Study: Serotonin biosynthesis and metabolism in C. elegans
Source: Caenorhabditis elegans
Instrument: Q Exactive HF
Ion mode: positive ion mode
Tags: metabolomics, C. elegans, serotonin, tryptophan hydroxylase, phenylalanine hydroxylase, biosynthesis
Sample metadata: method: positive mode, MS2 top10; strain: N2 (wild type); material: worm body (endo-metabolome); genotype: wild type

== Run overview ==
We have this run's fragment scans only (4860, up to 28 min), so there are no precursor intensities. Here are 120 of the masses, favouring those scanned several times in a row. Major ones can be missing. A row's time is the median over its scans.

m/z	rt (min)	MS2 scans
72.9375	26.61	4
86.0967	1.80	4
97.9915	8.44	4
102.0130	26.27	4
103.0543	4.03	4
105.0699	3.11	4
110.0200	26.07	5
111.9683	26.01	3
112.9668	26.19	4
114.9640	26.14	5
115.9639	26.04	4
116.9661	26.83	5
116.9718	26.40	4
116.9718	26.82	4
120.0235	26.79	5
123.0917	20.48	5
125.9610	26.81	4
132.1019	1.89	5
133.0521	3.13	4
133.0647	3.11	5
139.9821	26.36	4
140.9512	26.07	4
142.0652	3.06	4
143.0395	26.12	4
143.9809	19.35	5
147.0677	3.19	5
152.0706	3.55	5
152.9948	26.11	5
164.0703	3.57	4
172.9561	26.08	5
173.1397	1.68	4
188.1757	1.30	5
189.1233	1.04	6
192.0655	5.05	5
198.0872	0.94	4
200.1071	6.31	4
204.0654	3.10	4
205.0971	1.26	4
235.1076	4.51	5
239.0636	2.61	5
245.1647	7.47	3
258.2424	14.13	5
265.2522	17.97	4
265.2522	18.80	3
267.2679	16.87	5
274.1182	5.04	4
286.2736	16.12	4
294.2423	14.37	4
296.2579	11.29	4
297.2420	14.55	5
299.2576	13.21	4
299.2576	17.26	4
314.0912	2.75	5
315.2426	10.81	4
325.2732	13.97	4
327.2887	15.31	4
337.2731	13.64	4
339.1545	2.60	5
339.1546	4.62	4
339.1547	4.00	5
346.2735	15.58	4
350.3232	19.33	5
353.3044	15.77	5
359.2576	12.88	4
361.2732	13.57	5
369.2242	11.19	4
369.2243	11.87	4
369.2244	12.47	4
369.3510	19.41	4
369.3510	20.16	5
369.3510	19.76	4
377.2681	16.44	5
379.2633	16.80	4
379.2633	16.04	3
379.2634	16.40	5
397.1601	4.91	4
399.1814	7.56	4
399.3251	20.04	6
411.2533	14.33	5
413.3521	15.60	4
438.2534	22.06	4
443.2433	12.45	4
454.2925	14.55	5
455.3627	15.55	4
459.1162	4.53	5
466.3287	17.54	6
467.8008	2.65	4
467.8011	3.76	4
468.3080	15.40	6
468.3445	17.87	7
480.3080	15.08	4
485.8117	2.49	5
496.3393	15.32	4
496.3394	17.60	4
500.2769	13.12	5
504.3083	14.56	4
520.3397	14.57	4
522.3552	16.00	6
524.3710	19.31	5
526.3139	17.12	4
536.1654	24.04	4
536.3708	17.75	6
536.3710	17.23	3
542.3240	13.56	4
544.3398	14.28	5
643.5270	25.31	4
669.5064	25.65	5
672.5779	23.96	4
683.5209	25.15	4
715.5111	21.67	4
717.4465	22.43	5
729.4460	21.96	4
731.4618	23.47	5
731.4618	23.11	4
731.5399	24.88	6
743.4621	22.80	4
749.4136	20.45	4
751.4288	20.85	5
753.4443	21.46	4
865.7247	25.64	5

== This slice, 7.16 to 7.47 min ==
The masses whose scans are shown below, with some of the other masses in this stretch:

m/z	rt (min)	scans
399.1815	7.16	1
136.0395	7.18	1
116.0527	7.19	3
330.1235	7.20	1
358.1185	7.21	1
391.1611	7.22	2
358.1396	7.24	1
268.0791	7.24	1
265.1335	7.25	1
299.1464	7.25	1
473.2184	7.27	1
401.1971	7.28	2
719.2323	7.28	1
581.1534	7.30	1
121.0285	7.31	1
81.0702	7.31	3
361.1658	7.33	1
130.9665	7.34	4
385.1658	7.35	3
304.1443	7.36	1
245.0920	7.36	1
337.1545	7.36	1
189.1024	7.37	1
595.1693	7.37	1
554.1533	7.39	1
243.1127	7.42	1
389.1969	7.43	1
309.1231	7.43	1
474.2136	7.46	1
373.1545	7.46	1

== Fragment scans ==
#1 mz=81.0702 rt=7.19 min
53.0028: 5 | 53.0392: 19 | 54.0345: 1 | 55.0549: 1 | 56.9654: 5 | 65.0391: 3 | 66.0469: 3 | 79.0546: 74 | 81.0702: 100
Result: Composition C6H9+; not identified further.

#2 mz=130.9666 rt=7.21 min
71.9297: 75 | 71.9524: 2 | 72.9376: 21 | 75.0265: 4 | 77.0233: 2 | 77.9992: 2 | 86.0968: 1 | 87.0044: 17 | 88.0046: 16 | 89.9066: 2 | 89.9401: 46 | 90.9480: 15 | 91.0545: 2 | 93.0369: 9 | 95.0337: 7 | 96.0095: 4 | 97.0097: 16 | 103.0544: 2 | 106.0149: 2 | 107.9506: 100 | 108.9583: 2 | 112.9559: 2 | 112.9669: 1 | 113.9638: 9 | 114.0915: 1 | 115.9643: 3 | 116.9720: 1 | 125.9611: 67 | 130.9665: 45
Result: Reads as inorganic or metal-containing ion. (p = 0.80)

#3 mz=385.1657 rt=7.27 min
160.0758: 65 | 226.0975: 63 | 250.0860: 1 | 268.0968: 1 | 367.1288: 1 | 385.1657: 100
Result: Likely formula C23H20N4O2 ([M+H]+, ion C23H21N4O2+). (p = 0.73).
Possible structures for C23H22N4O3 [M+H-H2O]+ (probability):
- COc1ccc2cc(C#N)c(N3CCN(C(=O)c4ccccc4CO)CC3)nc2c1 (in silico), p=0.10
- not listed, p=0.90
Assigned peaks:
- 385.1657 C23H21N4O2+ (precursor)
- 226.0975 C13H12N3O+ (loss of C10H9NO)
- 160.0758 C10H10NO+

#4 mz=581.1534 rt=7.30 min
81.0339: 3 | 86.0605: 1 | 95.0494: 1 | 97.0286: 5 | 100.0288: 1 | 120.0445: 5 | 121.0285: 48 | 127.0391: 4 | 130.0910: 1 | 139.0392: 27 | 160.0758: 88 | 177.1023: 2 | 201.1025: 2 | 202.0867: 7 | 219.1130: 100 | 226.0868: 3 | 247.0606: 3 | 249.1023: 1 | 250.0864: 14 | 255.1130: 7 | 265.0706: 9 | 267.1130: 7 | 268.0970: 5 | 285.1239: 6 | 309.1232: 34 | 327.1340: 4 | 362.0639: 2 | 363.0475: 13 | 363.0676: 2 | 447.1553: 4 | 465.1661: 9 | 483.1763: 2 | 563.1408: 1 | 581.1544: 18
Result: By mass alone: 139.0392 C7H7O3+, 97.0286 C5H5O2+. Formula: undetermined. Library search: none.

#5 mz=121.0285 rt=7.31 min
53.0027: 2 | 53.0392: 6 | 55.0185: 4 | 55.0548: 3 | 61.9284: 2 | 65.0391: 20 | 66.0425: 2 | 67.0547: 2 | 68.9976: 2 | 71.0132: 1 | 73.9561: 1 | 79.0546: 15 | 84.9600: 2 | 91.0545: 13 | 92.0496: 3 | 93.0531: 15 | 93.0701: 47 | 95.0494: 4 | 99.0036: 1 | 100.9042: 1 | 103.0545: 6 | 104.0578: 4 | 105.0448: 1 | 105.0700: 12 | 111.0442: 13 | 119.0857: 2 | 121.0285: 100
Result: Composition C7H5O2+; not identified further.

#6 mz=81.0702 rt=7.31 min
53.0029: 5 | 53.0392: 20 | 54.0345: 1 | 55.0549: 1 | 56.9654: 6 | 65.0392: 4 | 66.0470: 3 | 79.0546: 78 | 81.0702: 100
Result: Composition C6H9+; not identified further.

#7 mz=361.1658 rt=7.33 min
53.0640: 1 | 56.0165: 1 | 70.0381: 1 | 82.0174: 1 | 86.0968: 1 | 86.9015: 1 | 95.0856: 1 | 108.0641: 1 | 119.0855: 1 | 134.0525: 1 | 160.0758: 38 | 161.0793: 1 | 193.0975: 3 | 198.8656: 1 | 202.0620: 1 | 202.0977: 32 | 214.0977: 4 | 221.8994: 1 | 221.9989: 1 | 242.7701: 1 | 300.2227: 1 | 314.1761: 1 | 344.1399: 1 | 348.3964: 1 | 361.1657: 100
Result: Likely formula C21H20N4O2 ([M+H]+, ion C21H21N4O2+). (p = 0.74).
Possible structures for C21H20N4O2 [M+H]+ (probability):
- COc1ccc2[nH]cc(CN3CCc4cnc(-c5ccco5)nc4C3)c2c1, p=0.13
- Cn1cc2c3c1C(=O)C(NCCc1c[nH]c4ccc(O)cc14)=CC3=NCC2, p=0.09
- COc1ccc2[nH]cc(CN3CCc4nc(-c5ccco5)ncc4C3)c2c1, p=0.03
- not listed, p=0.75
Assigned peaks:
- 361.1657 C21H21N4O2+ (precursor)
- 214.0977 C12H12N3O+ (loss of C9H9NO)
- 202.0977 C11H12N3O+ (loss of C10H9NO)
- 193.0975 C10H13N2O2+ (loss of C11H8N2)
- 160.0758 C10H10NO+

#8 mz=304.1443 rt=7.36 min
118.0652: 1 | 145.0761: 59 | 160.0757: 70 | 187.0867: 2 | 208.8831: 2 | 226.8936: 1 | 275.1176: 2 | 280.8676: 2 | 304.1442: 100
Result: Likely formula C19H17N3O ([M+H]+, ion C19H18N3O+). (p = 0.92).
Possible structures for C19H17N3O [M+H]+ (probability):
- Oc1ccc2[nH]c3c(c2c1)CCN1Cc2cnccc2C=CC31 (in silico), p=0.15
- Oc1cccc2c3c([nH]c12)C1Cc2ccncc2C=CN1CC3 (in silico), p=0.04
- not listed, p=0.81
Assigned peaks:
- 304.1442 C19H18N3O+ (precursor)
- 160.0757 C10H10NO+ (loss of C9H8N2)
- 145.0761 C9H9N2+ (loss of C10H9NO)

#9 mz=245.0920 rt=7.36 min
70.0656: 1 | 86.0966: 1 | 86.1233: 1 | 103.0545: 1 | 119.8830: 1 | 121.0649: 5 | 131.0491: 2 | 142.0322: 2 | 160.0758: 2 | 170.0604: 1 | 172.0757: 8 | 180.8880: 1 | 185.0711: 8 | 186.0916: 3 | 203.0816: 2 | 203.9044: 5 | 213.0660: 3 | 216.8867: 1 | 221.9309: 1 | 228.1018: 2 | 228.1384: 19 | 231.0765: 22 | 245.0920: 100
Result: Likely formula C13H12N2O3 ([M+H]+, ion C13H13N2O3+). (p = 0.86).
Assigned peaks:
- 245.0920 C13H13N2O3+ (precursor)
- 231.0765 C12H11N2O3+ (loss of CH2)
- 213.0660 C12H9N2O2+ (loss of CH4O)
- 203.0816 C11H11N2O2+ (loss of C2H2O)
- 186.0916 C12H12NO+ (loss of CHNO2)
- 185.0711 C11H9N2O+ (loss of C2H4O2)
- 172.0757 C11H10NO+ (loss of C2H3NO2)
- 170.0604 C11H8NO+ (loss of C2H5NO2)
- 160.0758 C10H10NO+ (loss of C3H3NO2)
- 131.0491 C9H7O+ (loss of C4H6N2O2)
- 121.0649 C8H9O+ (loss of C5H4N2O2)
- 70.0656 C4H8N+ (loss of C9H5NO3)

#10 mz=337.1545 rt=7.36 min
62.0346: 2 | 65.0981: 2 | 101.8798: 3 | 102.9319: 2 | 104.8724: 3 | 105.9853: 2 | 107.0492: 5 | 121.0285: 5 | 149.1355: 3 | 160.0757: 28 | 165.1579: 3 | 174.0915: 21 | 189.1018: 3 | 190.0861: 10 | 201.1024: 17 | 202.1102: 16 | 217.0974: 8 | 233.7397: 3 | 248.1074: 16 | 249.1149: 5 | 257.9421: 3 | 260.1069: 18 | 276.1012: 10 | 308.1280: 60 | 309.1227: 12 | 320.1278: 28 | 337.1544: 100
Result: Best ion formula, uncertain: C20H21N2O3+. (p = 0.68).
Possible structures for C20H20N2O3 [M+H]+ (probability):
- COC(=O)c1ccc(C2NCCc3c2[nH]c2ccc(OC)cc32)cc1 (in silico), p=0.06
- COc1ccc2[nH]c3c(c2c1)CCNC3Cc1ccc2c(c1)OCO2, p=0.05
- not listed, p=0.89
Assigned peaks:
- 337.1544 C20H21N2O3+ (precursor)
- 320.1278 C20H18NO3+ (loss of NH3)
- 309.1227 C18H17N2O3+ (loss of C2H4)
- 308.1280 C19H18NO3+ (loss of CH3N)
- 276.1012 C18H14NO2+ (loss of C2H7NO)
- 260.1069 C18H14NO+ (loss of C2H7NO2)
- 248.1074 C17H14NO+ (loss of C3H7NO2)
- 217.0974 C12H13N2O2+ (loss of C8H8O)
- 202.1102 C12H14N2O+•
- 201.1024 C12H13N2O+ (loss of C8H8O2)
- 190.0861 C11H12NO2+ (loss of C9H9NO)
- 189.1018 C11H13N2O+ (loss of C9H8O2)
- 174.0915 C11H12NO+ (loss of C9H9NO2)
- 160.0757 C10H10NO+ (loss of C10H11NO2)
- 121.0285 C7H5O2+
- 107.0492 C7H7O+

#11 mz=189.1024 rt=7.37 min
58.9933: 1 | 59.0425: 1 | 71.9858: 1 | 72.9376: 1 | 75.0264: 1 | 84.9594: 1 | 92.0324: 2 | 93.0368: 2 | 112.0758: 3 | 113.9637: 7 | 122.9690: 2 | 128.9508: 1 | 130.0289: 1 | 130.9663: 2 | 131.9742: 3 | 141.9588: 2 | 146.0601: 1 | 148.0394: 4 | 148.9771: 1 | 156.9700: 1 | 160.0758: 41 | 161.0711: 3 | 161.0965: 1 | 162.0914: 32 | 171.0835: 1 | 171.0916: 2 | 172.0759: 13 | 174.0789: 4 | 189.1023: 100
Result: Composition C11H13N2O+; not identified further. (p = 1.00).
Assigned peaks:
- 189.1023 C11H13N2O+ (precursor)
- 174.0789 C10H10N2O+•
- 172.0759 C11H10NO+ (loss of NH3)
- 171.0916 C11H11N2+ (loss of H2O)
- 162.0914 C10H12NO+ (loss of HCN)
- 161.0711 C9H9N2O+ (loss of C2H4)
- 160.0758 C10H10NO+ (loss of CH3N)
- 112.0758 C6H10NO+ (loss of C5H3N)

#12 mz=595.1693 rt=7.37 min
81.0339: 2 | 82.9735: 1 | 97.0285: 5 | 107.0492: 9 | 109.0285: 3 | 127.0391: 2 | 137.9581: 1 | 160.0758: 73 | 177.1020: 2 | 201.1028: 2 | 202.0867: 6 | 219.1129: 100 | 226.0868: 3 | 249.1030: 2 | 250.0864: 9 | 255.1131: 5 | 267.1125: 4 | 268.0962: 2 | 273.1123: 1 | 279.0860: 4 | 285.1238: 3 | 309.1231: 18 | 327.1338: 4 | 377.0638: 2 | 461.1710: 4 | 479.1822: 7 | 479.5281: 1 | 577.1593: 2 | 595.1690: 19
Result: By mass alone: 107.0492 C7H7O+. Formula candidates: C33H27N2O9+ 0.10. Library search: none.

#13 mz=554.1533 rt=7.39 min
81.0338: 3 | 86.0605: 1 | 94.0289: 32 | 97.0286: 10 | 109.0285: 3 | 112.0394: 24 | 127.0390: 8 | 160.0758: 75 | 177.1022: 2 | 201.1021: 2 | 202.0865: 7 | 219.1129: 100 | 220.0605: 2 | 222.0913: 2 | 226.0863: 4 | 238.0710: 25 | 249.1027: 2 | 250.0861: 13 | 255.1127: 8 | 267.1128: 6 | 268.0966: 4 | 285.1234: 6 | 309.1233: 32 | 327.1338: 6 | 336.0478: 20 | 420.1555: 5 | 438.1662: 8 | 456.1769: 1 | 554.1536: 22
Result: By mass alone: 127.0390 C6H7O3+, 112.0394 C5H6NO2+, 97.0286 C5H5O2+, 94.0289 C5H4NO+. Formula candidates: C28H25N3NaO8+ 0.12. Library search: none.

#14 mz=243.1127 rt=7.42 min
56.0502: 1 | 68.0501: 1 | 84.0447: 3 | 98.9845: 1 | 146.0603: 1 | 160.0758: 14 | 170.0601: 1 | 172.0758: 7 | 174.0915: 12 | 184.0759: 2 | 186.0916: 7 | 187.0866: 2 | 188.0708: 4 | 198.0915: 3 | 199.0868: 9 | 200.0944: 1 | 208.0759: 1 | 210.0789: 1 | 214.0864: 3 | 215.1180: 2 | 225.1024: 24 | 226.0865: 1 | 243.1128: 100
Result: Composition C14H15N2O2+; not identified further. (p = 0.98).
Assigned peaks:
- 243.1128 C14H15N2O2+ (precursor)
- 226.0865 C14H12NO2+ (loss of NH3)
- 225.1024 C14H13N2O+ (loss of H2O)
- 215.1180 C13H15N2O+ (loss of CO)
- 214.0864 C13H12NO2+ (loss of CH3N)
- 199.0868 C12H11N2O+ (loss of C2H4O)
- 198.0915 C13H12NO+ (loss of CH3NO)
- 188.0708 C11H10NO2+ (loss of C3H5N)
- 187.0866 C11H11N2O+ (loss of C3H4O)
- 186.0916 C12H12NO+ (loss of C2H3NO)
- 184.0759 C12H10NO+ (loss of C2H5NO)
- 174.0915 C11H12NO+ (loss of C3H3NO)
- 172.0758 C11H10NO+ (loss of C3H5NO)
- 160.0758 C10H10NO+ (loss of C4H5NO)
- 84.0447 C4H6NO+ (loss of C10H9NO)

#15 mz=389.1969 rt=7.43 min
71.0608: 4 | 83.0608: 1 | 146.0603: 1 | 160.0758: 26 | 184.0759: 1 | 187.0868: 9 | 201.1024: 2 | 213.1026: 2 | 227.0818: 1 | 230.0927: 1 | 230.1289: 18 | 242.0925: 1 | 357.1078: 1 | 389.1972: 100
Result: Formula candidates: C23H25N4O2+ 0.73. The first would be C23H24N4O2 as [M+H]+. Under C23H25N4O2+: fragment formulas: 242.0925 C13H12N3O2+, 230.1289 C13H16N3O+, 227.0818 C13H11N2O2+, 213.1026 C13H13N2O+, 201.1024 C12H13N2O+, 187.0868 C11H11N2O+, 184.0759 C12H10NO+, 160.0758 C10H10NO+, 146.0603 C9H8NO+, 83.0608 C4H7N2+, 71.0608 C3H7N2+. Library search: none.

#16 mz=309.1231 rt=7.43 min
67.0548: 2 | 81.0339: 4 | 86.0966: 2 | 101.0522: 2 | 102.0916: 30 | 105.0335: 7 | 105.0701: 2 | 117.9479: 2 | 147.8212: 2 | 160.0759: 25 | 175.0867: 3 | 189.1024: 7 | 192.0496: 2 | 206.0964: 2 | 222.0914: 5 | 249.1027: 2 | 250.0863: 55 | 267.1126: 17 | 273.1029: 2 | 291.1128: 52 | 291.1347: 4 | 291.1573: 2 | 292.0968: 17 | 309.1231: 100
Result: Composition C18H17N2O3+; not identified further. (p = 0.97).
Assigned peaks:
- 309.1231 C18H17N2O3+ (precursor)
- 292.0968 C18H14NO3+ (loss of NH3)
- 291.1128 C18H15N2O2+ (loss of H2O)
- 267.1126 C16H15N2O2+ (loss of C2H2O)
- 250.0863 C16H12NO2+ (loss of C2H5NO)
- 249.1027 C16H13N2O+ (loss of C2H4O2)
- 222.0914 C15H12NO+ (loss of C3H5NO2)
- 189.1024 C11H13N2O+ (loss of C7H4O2)
- 175.0867 C10H11N2O+ (loss of C8H6O2)
- 160.0759 C10H10NO+ (loss of C8H7NO2)
- 105.0335 C7H5O+
- 81.0339 C5H5O+

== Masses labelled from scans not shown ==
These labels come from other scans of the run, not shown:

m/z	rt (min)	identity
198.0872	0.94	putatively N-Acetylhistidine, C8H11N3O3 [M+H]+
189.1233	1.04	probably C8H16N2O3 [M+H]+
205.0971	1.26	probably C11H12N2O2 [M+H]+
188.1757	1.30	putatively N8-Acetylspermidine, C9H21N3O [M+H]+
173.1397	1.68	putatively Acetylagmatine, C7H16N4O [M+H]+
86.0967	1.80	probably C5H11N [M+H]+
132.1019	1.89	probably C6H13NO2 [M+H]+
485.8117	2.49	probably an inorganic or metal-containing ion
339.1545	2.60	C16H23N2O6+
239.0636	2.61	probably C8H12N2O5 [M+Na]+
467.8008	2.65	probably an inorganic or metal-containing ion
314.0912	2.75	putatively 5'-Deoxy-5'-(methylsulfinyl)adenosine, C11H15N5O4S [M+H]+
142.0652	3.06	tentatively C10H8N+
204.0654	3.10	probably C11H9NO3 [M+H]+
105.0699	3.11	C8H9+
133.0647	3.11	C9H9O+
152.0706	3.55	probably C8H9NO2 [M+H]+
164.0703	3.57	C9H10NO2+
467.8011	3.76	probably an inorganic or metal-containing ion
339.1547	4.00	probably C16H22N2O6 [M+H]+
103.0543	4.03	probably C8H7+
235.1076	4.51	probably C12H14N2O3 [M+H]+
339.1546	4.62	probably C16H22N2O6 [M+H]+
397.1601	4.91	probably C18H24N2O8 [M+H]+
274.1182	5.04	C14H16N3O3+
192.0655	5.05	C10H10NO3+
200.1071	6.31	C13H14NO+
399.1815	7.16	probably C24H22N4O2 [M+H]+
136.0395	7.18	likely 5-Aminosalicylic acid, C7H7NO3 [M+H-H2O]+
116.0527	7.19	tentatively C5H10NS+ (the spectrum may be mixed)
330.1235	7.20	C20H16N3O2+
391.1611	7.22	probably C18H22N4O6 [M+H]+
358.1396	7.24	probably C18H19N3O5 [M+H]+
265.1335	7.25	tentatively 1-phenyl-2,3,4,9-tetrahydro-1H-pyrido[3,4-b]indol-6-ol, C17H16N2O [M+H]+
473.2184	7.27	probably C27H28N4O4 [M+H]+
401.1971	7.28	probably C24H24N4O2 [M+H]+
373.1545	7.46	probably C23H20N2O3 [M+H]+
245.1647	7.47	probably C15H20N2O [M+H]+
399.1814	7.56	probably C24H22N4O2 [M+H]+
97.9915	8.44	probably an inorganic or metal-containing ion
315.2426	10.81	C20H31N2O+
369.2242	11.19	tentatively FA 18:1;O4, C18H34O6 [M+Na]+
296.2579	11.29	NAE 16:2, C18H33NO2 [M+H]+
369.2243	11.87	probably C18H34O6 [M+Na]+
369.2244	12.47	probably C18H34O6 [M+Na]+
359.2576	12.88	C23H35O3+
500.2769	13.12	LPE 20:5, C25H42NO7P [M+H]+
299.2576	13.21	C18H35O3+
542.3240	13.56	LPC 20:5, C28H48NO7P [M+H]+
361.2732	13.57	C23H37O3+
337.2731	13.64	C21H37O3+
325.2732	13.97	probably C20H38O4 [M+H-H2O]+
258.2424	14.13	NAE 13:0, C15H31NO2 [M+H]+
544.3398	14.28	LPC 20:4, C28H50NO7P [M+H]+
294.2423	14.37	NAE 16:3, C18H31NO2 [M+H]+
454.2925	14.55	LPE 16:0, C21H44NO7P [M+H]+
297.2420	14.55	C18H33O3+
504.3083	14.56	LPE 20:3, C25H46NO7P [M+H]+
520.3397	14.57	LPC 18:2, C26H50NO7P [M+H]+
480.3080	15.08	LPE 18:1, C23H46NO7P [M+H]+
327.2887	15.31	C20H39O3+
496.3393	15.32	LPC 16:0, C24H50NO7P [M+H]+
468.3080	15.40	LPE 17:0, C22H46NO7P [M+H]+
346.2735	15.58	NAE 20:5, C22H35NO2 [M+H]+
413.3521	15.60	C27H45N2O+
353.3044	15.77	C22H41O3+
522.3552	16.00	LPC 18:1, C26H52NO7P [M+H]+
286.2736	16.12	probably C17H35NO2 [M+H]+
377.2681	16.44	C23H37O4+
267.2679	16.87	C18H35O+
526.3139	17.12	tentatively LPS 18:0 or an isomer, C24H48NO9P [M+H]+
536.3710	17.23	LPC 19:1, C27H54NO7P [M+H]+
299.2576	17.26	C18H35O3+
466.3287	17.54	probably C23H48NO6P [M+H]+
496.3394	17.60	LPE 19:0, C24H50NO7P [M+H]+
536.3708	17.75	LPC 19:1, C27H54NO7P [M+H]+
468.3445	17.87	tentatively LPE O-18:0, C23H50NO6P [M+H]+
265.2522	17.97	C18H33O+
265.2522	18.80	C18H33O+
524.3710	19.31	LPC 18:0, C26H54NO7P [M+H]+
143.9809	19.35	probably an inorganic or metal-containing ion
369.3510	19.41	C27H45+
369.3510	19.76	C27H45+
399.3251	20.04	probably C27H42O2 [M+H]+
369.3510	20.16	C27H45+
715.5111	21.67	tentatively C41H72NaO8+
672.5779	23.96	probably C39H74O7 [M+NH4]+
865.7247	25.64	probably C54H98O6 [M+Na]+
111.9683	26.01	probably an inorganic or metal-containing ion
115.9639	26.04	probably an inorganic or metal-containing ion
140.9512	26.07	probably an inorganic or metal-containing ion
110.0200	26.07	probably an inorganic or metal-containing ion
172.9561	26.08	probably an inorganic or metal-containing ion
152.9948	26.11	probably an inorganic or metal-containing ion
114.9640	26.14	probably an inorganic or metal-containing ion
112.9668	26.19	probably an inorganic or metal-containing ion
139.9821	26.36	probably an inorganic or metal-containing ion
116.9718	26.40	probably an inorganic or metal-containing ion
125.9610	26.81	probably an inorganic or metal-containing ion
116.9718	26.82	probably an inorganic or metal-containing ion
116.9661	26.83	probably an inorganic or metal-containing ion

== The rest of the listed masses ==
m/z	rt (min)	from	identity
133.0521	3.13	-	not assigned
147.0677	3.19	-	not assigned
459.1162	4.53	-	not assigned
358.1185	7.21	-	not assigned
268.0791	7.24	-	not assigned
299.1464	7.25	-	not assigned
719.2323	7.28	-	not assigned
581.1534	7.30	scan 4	not assigned
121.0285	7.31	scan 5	probably C7H5O2+
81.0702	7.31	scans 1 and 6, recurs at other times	probably C6H9+ (perhaps background, or a peak's tail)
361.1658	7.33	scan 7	probably C21H20N4O2 [M+H]+
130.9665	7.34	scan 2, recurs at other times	probably an inorganic or metal-containing ion (perhaps background, or a peak's tail)
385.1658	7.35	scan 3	probably C23H20N4O2 [M+H]+
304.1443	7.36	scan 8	probably C19H17N3O [M+H]+
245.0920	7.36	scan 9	probably C13H12N2O3 [M+H]+
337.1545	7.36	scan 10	tentatively C20H21N2O3+
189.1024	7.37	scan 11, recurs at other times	C11H13N2O+ (perhaps background, or a peak's tail)
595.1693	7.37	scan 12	not assigned
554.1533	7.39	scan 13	not assigned
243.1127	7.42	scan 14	C14H15N2O2+
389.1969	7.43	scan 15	not assigned
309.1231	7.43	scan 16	C18H17N2O3+
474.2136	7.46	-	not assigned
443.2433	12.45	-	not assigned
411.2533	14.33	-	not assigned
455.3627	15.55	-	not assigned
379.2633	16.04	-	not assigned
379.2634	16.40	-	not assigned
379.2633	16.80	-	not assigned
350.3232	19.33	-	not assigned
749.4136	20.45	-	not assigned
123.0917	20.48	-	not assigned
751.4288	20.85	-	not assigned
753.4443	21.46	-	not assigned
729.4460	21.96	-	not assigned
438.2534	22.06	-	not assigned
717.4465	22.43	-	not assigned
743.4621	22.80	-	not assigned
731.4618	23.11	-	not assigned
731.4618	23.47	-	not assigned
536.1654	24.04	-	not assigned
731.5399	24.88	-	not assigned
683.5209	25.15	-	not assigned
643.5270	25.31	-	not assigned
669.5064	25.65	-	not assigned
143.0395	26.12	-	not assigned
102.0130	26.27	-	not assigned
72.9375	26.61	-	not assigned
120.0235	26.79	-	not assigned